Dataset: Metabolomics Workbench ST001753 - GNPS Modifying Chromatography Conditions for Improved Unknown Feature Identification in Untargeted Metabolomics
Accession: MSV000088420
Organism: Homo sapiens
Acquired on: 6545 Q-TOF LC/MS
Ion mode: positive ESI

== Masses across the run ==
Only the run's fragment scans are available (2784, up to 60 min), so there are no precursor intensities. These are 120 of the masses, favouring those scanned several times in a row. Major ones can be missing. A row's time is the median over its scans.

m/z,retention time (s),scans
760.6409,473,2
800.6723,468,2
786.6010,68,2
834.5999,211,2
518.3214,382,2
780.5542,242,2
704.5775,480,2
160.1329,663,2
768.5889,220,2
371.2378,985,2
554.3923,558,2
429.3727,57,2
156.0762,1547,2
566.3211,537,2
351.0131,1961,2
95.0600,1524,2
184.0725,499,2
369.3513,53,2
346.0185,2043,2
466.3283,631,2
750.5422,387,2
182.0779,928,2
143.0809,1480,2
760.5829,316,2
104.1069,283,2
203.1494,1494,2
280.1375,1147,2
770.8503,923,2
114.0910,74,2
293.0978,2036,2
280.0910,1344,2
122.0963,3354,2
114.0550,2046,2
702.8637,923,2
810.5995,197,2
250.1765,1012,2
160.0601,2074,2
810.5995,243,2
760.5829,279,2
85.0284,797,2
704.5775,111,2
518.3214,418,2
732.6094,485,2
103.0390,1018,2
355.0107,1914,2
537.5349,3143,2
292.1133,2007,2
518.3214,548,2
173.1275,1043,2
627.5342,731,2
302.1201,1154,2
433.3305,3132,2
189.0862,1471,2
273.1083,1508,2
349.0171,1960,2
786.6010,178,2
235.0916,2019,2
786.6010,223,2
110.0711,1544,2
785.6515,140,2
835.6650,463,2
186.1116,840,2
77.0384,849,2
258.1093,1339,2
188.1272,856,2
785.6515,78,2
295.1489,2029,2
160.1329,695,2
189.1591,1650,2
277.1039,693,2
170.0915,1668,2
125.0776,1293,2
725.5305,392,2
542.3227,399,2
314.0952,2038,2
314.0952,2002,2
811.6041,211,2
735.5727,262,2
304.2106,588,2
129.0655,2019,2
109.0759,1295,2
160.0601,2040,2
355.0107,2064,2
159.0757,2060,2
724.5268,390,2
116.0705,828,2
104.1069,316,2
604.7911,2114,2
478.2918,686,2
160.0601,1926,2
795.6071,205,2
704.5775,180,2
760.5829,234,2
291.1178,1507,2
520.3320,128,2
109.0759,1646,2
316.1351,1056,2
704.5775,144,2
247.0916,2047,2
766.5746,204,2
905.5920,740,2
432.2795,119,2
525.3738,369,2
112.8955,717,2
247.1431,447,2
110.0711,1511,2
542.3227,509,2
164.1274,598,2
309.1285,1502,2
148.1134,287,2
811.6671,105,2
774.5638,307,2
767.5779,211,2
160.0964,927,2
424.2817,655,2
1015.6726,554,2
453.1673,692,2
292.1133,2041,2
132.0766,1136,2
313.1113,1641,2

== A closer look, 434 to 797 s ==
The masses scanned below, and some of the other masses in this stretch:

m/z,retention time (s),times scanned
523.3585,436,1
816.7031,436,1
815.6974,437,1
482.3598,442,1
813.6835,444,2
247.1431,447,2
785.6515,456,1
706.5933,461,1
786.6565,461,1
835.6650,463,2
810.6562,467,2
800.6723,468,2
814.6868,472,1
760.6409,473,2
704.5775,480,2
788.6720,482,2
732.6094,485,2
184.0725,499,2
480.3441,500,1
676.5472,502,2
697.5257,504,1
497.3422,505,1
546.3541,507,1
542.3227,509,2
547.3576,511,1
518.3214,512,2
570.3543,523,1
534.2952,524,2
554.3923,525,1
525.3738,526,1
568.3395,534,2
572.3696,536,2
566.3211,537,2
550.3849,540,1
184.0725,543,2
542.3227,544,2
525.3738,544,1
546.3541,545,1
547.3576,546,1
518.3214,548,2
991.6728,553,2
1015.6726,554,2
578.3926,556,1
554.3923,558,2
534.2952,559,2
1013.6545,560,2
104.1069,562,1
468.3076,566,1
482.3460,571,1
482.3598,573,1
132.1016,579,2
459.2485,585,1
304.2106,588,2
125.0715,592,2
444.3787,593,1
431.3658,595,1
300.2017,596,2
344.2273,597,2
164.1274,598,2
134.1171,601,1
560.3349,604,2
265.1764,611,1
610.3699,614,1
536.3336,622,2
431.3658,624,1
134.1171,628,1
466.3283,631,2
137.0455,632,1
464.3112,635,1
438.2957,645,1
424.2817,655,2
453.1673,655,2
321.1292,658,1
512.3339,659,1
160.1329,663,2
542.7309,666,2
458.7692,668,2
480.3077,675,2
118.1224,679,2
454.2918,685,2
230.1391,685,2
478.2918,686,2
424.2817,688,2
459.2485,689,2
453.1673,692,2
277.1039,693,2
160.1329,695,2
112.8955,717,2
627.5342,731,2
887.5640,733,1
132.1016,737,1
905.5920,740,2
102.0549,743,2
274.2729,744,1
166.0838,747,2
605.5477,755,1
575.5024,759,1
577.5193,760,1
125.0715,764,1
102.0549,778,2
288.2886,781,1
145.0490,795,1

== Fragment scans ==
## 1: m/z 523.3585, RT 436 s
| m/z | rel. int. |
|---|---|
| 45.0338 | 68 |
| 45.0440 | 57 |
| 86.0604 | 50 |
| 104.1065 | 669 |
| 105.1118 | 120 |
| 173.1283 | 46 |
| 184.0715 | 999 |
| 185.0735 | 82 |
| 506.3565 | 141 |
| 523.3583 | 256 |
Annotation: Fragments with one fitting formula: 104.1065 C5H14NO+, 86.0604 C4H8NO+, 45.0338 C2H5O+. No confident formula. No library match.

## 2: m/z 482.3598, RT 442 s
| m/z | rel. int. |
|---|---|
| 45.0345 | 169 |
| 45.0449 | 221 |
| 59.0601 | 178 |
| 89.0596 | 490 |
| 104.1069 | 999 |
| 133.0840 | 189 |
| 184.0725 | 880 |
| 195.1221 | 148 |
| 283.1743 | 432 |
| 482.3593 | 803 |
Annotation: Fragments with one fitting formula: 104.1069 C5H14NO+, 89.0596 C4H9O2+, 59.0601 C2H7N2+. No confident formula. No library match. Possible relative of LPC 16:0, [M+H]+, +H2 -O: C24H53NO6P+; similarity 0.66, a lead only.

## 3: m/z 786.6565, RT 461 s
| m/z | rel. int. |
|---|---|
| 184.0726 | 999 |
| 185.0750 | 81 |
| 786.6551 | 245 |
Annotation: Probably SM 40:2;O2, C45H89N2O6P, as [M+H]+. What was isolated is the M+1 isotope of that ion.

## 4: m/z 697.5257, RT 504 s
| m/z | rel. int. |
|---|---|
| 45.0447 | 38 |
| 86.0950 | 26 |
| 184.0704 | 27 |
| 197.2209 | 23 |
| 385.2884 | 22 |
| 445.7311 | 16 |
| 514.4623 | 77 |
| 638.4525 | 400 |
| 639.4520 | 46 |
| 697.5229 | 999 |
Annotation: Likely formula C37H75N2O6P ([M+Na]+, ion C37H75N2NaO6P+).
Fragment ions:
514.4623 C34H60NO2+
638.4525 C34H66NNaO6P+
697.5229 C37H75N2NaO6P+ (precursor)

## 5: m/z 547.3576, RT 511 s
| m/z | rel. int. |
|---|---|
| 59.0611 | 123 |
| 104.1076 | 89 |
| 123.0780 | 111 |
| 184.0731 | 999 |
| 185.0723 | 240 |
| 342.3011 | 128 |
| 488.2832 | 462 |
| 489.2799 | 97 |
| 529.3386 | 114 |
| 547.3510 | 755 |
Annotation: A weak lead: LPC 20:3, C28H52NO7P, [M+H]+. What was isolated is the M+1 isotope of that ion.

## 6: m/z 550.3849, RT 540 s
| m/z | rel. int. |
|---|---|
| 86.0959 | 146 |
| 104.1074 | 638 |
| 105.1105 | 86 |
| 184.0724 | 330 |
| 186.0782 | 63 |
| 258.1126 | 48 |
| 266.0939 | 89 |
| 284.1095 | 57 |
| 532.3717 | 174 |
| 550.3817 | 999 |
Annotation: Level 3: LPC 20:1 | C28H56NO7P | [M+H]+. The chain is known only by its carbons and double bonds.
Fragment ions:
86.0959 C5H12N+
104.1074 C5H14NO+
184.0724 C5H15NO4P+
266.0939 C13H17NO3P+
532.3717 C28H55NO6P+
550.3817 C28H57NO7P+ (precursor)

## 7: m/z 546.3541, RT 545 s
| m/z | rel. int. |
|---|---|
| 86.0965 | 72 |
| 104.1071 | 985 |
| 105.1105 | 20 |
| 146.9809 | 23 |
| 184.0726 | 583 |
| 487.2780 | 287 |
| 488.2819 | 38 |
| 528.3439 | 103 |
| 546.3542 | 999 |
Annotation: Best ion formula, uncertain: C26H54NNaO7P+.
Fragment ions:
86.0965 C5H12N+
104.1071 C5H14NO+
487.2780 C23H45NaO7P+
528.3439 C26H52NNaO6P+
546.3542 C26H54NNaO7P+ (precursor)

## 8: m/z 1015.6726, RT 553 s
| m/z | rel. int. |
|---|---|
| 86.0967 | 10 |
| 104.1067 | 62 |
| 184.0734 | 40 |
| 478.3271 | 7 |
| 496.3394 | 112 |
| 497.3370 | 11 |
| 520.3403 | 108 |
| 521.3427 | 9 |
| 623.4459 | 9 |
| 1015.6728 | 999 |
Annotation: Fragments with one fitting formula: 104.1067 C5H14NO+, 86.0967 C5H12N+. No confident formula. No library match.

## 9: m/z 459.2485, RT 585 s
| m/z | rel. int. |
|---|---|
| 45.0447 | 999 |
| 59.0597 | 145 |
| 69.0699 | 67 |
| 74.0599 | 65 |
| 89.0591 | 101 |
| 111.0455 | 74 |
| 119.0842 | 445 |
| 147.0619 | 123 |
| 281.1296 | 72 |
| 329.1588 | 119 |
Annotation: Fragments with one fitting formula: 89.0591 C4H9O2+, 74.0599 C3H8NO+, 69.0699 C5H9+, 59.0597 C2H7N2+. No confident formula. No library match.

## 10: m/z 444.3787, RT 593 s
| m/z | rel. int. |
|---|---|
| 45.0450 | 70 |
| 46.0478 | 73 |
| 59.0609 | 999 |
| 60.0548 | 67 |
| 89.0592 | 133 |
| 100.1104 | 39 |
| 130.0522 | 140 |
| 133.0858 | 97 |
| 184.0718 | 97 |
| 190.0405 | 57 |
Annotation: Fragments with one fitting formula: 89.0592 C4H9O2+, 59.0609 C2H7N2+. Ranked ion formulas (unconfirmed): C24H50N3O4+, score 0.64. If right, neutral C24H49N3O4, [M+H]+. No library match.

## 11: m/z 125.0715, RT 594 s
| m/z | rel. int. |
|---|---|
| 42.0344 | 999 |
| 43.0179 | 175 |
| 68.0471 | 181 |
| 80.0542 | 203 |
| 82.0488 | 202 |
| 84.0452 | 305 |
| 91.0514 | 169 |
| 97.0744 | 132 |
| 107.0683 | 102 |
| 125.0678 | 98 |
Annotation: Best ion formula, uncertain: C6H9N2O+. A better scan would help confirm this.
Fragment ions:
42.0344 C2H4N+
43.0179 C2H3O+
84.0452 C4H6NO+

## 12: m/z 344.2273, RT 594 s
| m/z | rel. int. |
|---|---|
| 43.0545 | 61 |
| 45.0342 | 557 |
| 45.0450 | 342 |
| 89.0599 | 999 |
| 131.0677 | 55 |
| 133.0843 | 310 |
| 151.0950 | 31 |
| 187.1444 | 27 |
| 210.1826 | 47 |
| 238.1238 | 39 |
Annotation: Fragments with one fitting formula: 89.0599 C4H9O2+, 45.0342 C2H5O+, 43.0545 C3H7+. No confident formula. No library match.

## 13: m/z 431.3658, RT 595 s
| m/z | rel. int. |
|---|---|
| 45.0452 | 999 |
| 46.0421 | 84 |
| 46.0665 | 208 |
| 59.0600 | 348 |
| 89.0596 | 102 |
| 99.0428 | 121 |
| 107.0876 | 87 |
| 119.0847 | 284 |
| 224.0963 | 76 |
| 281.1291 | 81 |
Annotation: Fragments with one fitting formula: 119.0847 C9H11+, 89.0596 C4H9O2+, 59.0600 C2H7N2+. No confident formula. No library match.

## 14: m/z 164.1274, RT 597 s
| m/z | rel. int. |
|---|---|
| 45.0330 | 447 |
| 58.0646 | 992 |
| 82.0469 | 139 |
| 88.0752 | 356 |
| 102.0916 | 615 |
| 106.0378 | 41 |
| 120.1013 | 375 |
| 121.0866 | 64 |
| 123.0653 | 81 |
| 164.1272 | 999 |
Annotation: [M]+ of C7H18NO3, probably tris(2-hydroxyethyl)-methylazanium, C[N+](CCO)(CCO)CCO.
Fragment ions:
45.0330 C2H5O+
58.0646 C3H8N+
88.0752 C4H10NO+
102.0916 C5H12NO+
120.1013 C5H14NO2+
121.0866 C5H13O3+
164.1272 C7H18NO3+ (precursor)
Candidates for C7H18NO3 [M]+, with the chance of each:
tris(2-hydroxyethyl)-methylazanium, C[N+](CCO)(CCO)CCO: 73%
other: 27%

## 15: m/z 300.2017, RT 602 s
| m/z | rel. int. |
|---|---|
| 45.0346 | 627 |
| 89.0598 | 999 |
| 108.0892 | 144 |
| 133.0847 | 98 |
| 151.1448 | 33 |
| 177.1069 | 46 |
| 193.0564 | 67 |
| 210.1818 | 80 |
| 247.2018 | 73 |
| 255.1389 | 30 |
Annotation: [M+NH4]+ of C12H26O7, probably Hexaethylene glycol, OCCOCCOCCOCCOCCOCCO.
Fragment ions:
89.0598 C4H9O2+ from *CCOCCO
133.0847 C6H13O3+ from *CCOCCOCCO
Candidates for C12H26O7 [M+NH4]+, with the chance of each:
Hexaethylene glycol, OCCOCCOCCOCCOCCOCCO: 89%
other: 11%

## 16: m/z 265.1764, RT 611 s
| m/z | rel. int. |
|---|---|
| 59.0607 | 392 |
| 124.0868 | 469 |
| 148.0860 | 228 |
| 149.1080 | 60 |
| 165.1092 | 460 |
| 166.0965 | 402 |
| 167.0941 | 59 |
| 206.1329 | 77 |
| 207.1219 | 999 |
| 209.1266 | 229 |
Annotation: Fragments with one fitting formula: 166.0965 C8H12N3O+, 148.0860 C8H10N3+, 59.0607 C2H7N2+. No confident formula. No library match.

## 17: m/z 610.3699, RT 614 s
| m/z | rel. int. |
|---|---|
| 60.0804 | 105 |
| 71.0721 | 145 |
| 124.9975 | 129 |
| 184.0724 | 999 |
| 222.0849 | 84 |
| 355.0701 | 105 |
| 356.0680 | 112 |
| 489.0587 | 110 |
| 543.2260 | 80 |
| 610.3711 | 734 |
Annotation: A weak lead: PC 21:1;O2, C29H56NO10P, [M+H]+.
Fragment ions:
60.0804 C3H10N+
184.0724 C5H15NO4P+
610.3711 C29H57NO10P+ (precursor)

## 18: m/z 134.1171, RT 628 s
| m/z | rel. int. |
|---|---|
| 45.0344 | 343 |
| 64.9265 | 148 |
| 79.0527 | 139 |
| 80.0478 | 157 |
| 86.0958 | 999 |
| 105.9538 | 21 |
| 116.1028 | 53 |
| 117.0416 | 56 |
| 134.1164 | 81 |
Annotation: Best ion formula, uncertain: C6H16NO2+. This spectrum alone may not be enough to confirm it.
Fragment ions:
45.0344 C2H5O+
86.0958 C5H12N+
134.1164 C6H16NO2+ (precursor)

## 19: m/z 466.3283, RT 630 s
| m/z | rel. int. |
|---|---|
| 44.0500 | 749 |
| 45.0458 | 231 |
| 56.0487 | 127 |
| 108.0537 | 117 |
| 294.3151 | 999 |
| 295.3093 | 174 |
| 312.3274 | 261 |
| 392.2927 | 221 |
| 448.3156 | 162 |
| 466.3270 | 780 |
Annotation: Probably LPE O-18:1, C23H48NO6P, as [M+H]+.
Fragment ions:
44.0500 C2H6N+
56.0487 C3H6N+
294.3151 C20H40N+
312.3274 C20H42NO+
392.2927 C20H43NO4P+
448.3156 C23H47NO5P+
466.3270 C23H49NO6P+ (precursor)

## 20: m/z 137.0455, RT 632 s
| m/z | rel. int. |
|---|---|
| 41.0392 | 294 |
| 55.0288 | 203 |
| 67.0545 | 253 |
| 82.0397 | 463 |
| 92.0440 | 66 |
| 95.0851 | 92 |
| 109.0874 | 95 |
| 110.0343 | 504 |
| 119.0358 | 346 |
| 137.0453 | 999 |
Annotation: Likely formula C5H4N4O ([M+H]+, ion C5H5N4O+).
Fragment ions:
41.0392 C3H5+
55.0288 C2H3N2+
82.0397 C3H4N3+
110.0343 C4H4N3O+
119.0358 C5H3N4+
137.0453 C5H5N4O+ (precursor)
Candidates for C5H4N4O [M+H]+, with the chance of each:
Hypoxanthine, Oc1ncnc2nc[nH]c12: 33%
Allopurinol, Oc1ncnc2n[nH]cc12: 11%
8H-purin-2-ol, Oc1ncc2c(n1)=NCN=2: 5%
other: 51%

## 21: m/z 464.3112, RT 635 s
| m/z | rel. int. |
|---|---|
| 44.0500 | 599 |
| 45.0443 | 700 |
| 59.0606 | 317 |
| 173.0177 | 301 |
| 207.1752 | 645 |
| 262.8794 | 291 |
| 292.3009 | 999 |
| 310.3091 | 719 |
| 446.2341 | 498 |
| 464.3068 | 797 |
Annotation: Fragments with one fitting formula: 59.0606 C2H7N2+, 44.0500 C2H6N+. Ranked ion formulas (unconfirmed): C25H42N3O5+, score 0.33. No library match.

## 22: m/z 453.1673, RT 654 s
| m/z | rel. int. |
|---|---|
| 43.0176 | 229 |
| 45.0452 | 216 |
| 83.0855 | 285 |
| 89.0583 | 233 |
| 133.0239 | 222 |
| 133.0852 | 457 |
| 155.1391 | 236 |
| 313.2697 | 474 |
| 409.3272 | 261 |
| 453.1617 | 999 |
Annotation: Fragments with one fitting formula: 83.0855 C6H11+, 43.0176 C2H3O+. No confident formula. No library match.

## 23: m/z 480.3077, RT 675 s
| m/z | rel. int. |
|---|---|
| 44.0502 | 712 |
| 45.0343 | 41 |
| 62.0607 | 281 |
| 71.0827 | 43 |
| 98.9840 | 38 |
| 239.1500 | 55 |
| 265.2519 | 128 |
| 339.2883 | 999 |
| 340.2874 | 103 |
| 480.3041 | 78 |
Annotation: LPE 18:1, C23H46NO7P, [M+H]+; lysophosphatidylethanolamine by its class-specific fragments.
Fragment ions:
44.0502 C2H6N+
45.0343 C2H5O+
62.0607 C2H8NO+
265.2519 C18H33O+
339.2883 C21H39O3+
480.3041 C23H47NO7P+ (precursor)

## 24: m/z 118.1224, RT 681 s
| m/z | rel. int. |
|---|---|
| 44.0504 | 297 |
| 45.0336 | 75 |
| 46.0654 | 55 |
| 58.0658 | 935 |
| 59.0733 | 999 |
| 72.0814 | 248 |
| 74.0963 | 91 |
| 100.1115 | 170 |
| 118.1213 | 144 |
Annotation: [M+H]+ of C6H15NO, probably N,N-Diethylethanolamine, CCN(CC)CCO.
Fragment ions:
44.0504 C2H6N+
45.0336 C2H5O+
46.0654 C2H8N+
58.0658 C3H8N+
72.0814 C4H10N+
74.0963 C4H12N+
100.1115 C6H14N+
118.1213 C6H16NO+ (precursor)
Candidates for C6H15NO [M+H]+, with the chance of each:
N,N-Diethylethanolamine, CCN(CC)CCO: 80%
other: 20%

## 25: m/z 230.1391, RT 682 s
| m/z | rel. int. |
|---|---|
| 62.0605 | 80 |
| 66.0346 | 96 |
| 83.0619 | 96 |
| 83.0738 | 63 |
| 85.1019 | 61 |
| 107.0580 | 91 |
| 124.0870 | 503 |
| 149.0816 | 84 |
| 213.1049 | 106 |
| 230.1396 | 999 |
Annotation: Best ion formula, uncertain: C12H16N5+. This spectrum alone may not be enough to confirm it.
Fragment ions:
66.0346 C4H4N+
85.1019 C6H13+
124.0870 C6H10N3+
149.0816 C7H9N4+
230.1396 C12H16N5+ (precursor)

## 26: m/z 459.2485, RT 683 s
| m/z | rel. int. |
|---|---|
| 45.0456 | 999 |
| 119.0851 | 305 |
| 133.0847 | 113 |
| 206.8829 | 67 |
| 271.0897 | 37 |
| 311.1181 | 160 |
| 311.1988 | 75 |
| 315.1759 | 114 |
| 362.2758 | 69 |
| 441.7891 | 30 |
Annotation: Composition C21H41NaO7P+; not identified further. Another ion of the same compound would help confirm this. Some main peaks are unassigned, so the spectrum may be mixed.

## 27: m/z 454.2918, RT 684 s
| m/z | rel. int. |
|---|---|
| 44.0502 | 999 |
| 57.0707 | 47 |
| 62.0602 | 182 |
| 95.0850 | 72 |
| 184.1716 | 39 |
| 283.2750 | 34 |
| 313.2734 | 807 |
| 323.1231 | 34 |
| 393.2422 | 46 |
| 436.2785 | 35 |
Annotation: Lipid: LPE 16:0 (C21H44NO7P, [M+H]+).
Fragment ions:
44.0502 C2H6N+
57.0707 C4H9+
62.0602 C2H8NO+
95.0850 C7H11+
313.2734 C19H37O3+

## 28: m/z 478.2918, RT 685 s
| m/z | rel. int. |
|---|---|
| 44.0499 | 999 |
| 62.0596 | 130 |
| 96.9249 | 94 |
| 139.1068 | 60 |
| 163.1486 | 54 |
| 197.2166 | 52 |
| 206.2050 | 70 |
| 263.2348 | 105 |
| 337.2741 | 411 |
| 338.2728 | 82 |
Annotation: lysophosphatidylethanolamine; LPE 18:2; C23H44NO7P; [M+H]+.
Fragment ions:
44.0499 C2H6N+
62.0596 C2H8NO+
163.1486 C12H19+
263.2348 C18H31O+
337.2741 C21H37O3+

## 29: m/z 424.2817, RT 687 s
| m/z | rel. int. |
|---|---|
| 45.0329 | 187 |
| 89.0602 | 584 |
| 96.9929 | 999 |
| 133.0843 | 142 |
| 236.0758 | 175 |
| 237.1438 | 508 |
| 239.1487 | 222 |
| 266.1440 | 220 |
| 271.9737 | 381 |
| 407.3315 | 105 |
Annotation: Fragments with one fitting formula: 89.0602 C4H9O2+, 45.0329 C2H5O+. No confident formula. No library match.

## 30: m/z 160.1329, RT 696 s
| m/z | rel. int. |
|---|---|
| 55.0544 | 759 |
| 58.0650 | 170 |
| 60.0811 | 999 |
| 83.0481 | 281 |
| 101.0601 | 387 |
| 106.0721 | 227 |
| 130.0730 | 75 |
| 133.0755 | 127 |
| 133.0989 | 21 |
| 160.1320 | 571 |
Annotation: Composition C8H18NO2+; not identified further.
Fragment ions:
55.0544 C4H7+
58.0650 C3H8N+
60.0811 C3H10N+
83.0481 C5H7O+
101.0601 C5H9O2+
160.1320 C8H18NO2+ (precursor)

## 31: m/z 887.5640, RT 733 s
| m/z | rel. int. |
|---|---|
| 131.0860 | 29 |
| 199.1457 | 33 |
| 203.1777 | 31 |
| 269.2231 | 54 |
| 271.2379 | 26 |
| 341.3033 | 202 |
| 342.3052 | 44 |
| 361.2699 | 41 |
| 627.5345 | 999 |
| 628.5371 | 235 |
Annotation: Likely formula C47H83O13P ([M+H]+, ion C47H84O13P+). Class: Glycerophospholipids.
Fragment ions:
341.3033 C21H41O3+
627.5345 C41H71O4+

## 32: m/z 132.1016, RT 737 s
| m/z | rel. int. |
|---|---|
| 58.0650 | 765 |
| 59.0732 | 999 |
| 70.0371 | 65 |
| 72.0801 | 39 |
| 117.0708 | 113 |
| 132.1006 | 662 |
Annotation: Likely formula C6H13NO2 ([M+H]+, ion C6H14NO2+).
Fragment ions:
58.0650 C3H8N+
132.1006 C6H14NO2+ (precursor)

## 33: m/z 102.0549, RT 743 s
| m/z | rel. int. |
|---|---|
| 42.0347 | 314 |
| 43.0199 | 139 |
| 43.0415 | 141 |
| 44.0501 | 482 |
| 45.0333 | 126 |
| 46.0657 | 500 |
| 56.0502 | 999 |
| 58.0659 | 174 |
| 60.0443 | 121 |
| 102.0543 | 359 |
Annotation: Likely formula C4H7NO2 ([M+H]+, ion C4H8NO2+).
Fragment ions:
42.0347 C2H4N+
44.0501 C2H6N+
45.0333 C2H5O+
46.0657 C2H8N+
56.0502 C3H6N+
58.0659 C3H8N+
60.0443 C2H6NO+
102.0543 C4H8NO2+ (precursor)
Candidates for C4H7NO2 [M+H]+, with the chance of each:
3-(dimethylamino)oxiran-2-one, CN(C)C1OC1=O: 10%
1-methylaziridine-2-carboxylic acid, CN1CC1C(=O)O: 7%
other: 83%

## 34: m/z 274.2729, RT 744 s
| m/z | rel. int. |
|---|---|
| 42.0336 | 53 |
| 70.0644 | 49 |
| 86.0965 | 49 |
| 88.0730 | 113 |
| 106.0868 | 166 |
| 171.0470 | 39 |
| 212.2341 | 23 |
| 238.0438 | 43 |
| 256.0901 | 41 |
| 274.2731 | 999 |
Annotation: Composition C16H36NO2+; not identified further.
Fragment ions:
42.0336 C2H4N+
70.0644 C4H8N+
86.0965 C5H12N+
106.0868 C4H12NO2+
274.2731 C16H36NO2+ (precursor)

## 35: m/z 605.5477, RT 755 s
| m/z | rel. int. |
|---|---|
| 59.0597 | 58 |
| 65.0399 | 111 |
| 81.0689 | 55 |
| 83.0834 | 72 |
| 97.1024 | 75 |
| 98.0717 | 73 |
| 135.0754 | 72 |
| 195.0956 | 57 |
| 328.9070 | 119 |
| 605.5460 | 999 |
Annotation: Best ion formula, uncertain: C39H73O4+.

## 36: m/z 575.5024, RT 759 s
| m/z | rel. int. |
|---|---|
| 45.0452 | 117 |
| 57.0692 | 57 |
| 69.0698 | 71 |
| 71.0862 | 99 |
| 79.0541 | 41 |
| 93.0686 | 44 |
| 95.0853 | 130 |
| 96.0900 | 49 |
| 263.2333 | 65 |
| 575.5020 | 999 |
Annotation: Likely formula C37H68O5 ([M+H-H2O]+, ion C37H67O4+). Class: Glycerolipids.
Fragment ions:
57.0692 C4H9+
69.0698 C5H9+
71.0862 C5H11+
79.0541 C6H7+
95.0853 C7H11+
575.5020 C37H67O4+ (precursor)

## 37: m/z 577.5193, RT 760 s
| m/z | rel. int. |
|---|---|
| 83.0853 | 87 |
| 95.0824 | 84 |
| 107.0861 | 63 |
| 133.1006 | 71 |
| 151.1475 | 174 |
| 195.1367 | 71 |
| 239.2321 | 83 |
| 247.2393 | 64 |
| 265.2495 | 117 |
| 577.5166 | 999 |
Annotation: Fragments with one fitting formula: 151.1475 C11H19+, 133.1006 C10H13+, 107.0861 C8H11+, 83.0853 C6H11+. No confident formula. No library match.

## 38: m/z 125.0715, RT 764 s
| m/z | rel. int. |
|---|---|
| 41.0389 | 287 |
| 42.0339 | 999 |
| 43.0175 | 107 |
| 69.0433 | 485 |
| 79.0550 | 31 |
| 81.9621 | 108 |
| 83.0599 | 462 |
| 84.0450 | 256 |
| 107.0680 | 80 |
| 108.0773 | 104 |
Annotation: Best ion formula, uncertain: C6H9N2O+. This spectrum alone may not be enough to confirm it.
Fragment ions:
41.0389 C3H5+
42.0339 C2H4N+
43.0175 C2H3O+
83.0599 C4H7N2+
84.0450 C4H6NO+

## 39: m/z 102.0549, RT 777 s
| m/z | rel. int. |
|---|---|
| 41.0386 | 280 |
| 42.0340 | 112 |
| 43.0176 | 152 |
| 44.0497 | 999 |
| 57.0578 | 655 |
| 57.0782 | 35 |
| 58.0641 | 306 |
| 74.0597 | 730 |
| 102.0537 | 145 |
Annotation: Composition C4H8NO2+; not identified further.
Fragment ions:
41.0386 C3H5+
42.0340 C2H4N+
43.0176 C2H3O+
44.0497 C2H6N+
58.0641 C3H8N+
74.0597 C3H8NO+
102.0537 C4H8NO2+ (precursor)

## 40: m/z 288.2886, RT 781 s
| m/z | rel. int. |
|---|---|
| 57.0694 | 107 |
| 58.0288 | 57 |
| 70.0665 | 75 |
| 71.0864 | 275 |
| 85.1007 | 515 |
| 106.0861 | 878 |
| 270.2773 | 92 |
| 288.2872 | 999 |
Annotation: Composition C17H38NO2+; not identified further.
Fragment ions:
57.0694 C4H9+
71.0864 C5H11+
85.1007 C6H13+
270.2773 C17H36NO+
288.2872 C17H38NO2+ (precursor)

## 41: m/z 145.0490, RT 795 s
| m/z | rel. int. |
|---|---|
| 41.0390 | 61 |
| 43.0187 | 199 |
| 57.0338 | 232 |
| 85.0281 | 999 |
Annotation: Composition C6H9O4+; not identified further.
Fragment ions:
41.0390 C3H5+
43.0187 C2H3O+
57.0338 C3H5O+
85.0281 C4H5O2+

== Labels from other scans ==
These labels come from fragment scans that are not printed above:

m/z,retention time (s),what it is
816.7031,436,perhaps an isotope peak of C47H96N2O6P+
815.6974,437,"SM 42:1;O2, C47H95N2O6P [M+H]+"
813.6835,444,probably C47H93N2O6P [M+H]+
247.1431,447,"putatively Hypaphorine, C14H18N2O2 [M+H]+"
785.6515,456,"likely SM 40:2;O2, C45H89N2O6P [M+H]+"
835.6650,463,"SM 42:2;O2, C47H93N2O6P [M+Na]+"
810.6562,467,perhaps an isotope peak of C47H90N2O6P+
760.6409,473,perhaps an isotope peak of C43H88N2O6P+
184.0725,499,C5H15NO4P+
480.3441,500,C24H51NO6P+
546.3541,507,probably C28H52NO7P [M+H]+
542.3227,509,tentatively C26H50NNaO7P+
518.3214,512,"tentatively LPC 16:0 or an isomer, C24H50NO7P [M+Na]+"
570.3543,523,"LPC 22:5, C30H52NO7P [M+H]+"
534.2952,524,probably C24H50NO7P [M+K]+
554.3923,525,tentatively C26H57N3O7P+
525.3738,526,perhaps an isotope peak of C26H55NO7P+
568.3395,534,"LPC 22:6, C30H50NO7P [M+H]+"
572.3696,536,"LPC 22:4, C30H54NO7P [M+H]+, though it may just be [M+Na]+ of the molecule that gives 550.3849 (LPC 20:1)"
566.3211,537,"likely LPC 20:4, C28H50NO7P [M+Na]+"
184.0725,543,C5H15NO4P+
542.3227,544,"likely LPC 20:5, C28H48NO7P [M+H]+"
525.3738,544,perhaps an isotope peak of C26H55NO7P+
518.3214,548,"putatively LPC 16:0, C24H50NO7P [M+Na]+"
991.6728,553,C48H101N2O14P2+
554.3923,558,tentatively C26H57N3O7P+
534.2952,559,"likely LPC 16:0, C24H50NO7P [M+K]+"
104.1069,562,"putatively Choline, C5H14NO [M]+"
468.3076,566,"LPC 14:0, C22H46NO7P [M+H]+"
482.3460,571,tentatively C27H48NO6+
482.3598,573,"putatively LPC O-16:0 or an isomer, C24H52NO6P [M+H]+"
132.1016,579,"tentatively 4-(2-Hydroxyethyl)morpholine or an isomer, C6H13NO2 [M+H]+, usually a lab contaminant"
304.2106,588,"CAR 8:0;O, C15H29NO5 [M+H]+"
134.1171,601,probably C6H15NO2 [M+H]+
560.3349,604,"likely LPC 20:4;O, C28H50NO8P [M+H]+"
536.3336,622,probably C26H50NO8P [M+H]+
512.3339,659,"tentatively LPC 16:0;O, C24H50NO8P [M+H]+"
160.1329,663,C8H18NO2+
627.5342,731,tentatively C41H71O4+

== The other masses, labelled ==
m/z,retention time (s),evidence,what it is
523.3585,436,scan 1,unassigned
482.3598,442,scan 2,unassigned
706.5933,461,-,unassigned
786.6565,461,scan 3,perhaps an isotope peak of C45H90N2O6P+
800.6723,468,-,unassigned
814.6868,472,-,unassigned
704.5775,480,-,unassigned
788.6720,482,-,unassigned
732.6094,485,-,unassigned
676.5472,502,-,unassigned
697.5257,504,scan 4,probably C37H75N2O6P [M+Na]+
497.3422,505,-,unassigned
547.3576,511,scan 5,perhaps an isotope peak of C28H53NO7P+
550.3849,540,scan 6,"LPC 20:1, C28H56NO7P [M+H]+"
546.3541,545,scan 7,tentatively C26H54NNaO7P+
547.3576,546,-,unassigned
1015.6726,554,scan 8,unassigned
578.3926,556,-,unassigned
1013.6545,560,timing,probably [2M+Na]+ of the molecule that gives 534.2952 (likely LPC 16:0)
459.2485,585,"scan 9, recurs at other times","unassigned (perhaps background, or a peak's tail)"
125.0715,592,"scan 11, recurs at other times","tentatively C6H9N2O+ (perhaps background, or a peak's tail)"
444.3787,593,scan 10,unassigned
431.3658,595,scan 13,unassigned
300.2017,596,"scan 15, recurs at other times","likely Hexaethylene glycol, C12H26O7 [M+NH4]+, usually a lab contaminant (perhaps background, or a peak's tail)"
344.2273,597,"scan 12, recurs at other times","unassigned (perhaps background, or a peak's tail)"
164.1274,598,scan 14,"likely tris(2-hydroxyethyl)-methylazanium, C7H18NO3 [M]+, usually a lab contaminant"
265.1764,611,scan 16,unassigned
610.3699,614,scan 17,"tentatively PC 21:1;O2, C29H56NO10P [M+H]+"
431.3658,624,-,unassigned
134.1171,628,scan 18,tentatively C6H16NO2+
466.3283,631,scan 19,"likely LPE O-18:1, C23H48NO6P [M+H]+"
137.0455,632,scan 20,probably C5H4N4O [M+H]+
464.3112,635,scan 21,unassigned
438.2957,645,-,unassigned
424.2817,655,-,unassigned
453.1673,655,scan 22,unassigned
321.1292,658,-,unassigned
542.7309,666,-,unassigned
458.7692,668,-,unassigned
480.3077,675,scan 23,"LPE 18:1, C23H46NO7P [M+H]+"
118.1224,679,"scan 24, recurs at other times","likely N,N-Diethylethanolamine, C6H15NO [M+H]+, usually a lab contaminant (perhaps background, or a peak's tail)"
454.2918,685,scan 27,"LPE 16:0, C21H44NO7P [M+H]+"
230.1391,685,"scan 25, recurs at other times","tentatively C12H16N5+ (perhaps background, or a peak's tail)"
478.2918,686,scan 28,"LPE 18:2, C23H44NO7P [M+H]+"
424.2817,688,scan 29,unassigned
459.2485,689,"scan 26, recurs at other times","probably C21H41NaO7P+ (the spectrum may be mixed) (perhaps background, or a peak's tail)"
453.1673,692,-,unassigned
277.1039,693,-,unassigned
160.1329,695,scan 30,C8H18NO2+
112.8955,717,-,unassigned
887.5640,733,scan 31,probably C47H83O13P [M+H]+
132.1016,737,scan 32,probably C6H13NO2 [M+H]+
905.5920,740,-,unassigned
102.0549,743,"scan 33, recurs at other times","probably C4H7NO2 [M+H]+ (perhaps background, or a peak's tail)"
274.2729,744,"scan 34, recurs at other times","C16H36NO2+ (perhaps background, or a peak's tail)"
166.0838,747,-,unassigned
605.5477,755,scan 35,tentatively C39H73O4+
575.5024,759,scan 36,probably C37H68O5 [M+H-H2O]+
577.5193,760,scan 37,unassigned
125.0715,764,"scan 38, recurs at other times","tentatively C6H9N2O+ (perhaps background, or a peak's tail)"
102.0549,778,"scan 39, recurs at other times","C4H8NO2+ (perhaps background, or a peak's tail)"
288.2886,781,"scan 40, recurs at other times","C17H38NO2+ (perhaps background, or a peak's tail)"
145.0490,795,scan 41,C6H9O4+

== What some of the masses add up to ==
- At 559 s, 2 masses probably come from one molecule, likely LPC 16:0 (C24H50NO7P): 534.2952 [M+K]+ and 1013.6545 [2M+Na]+.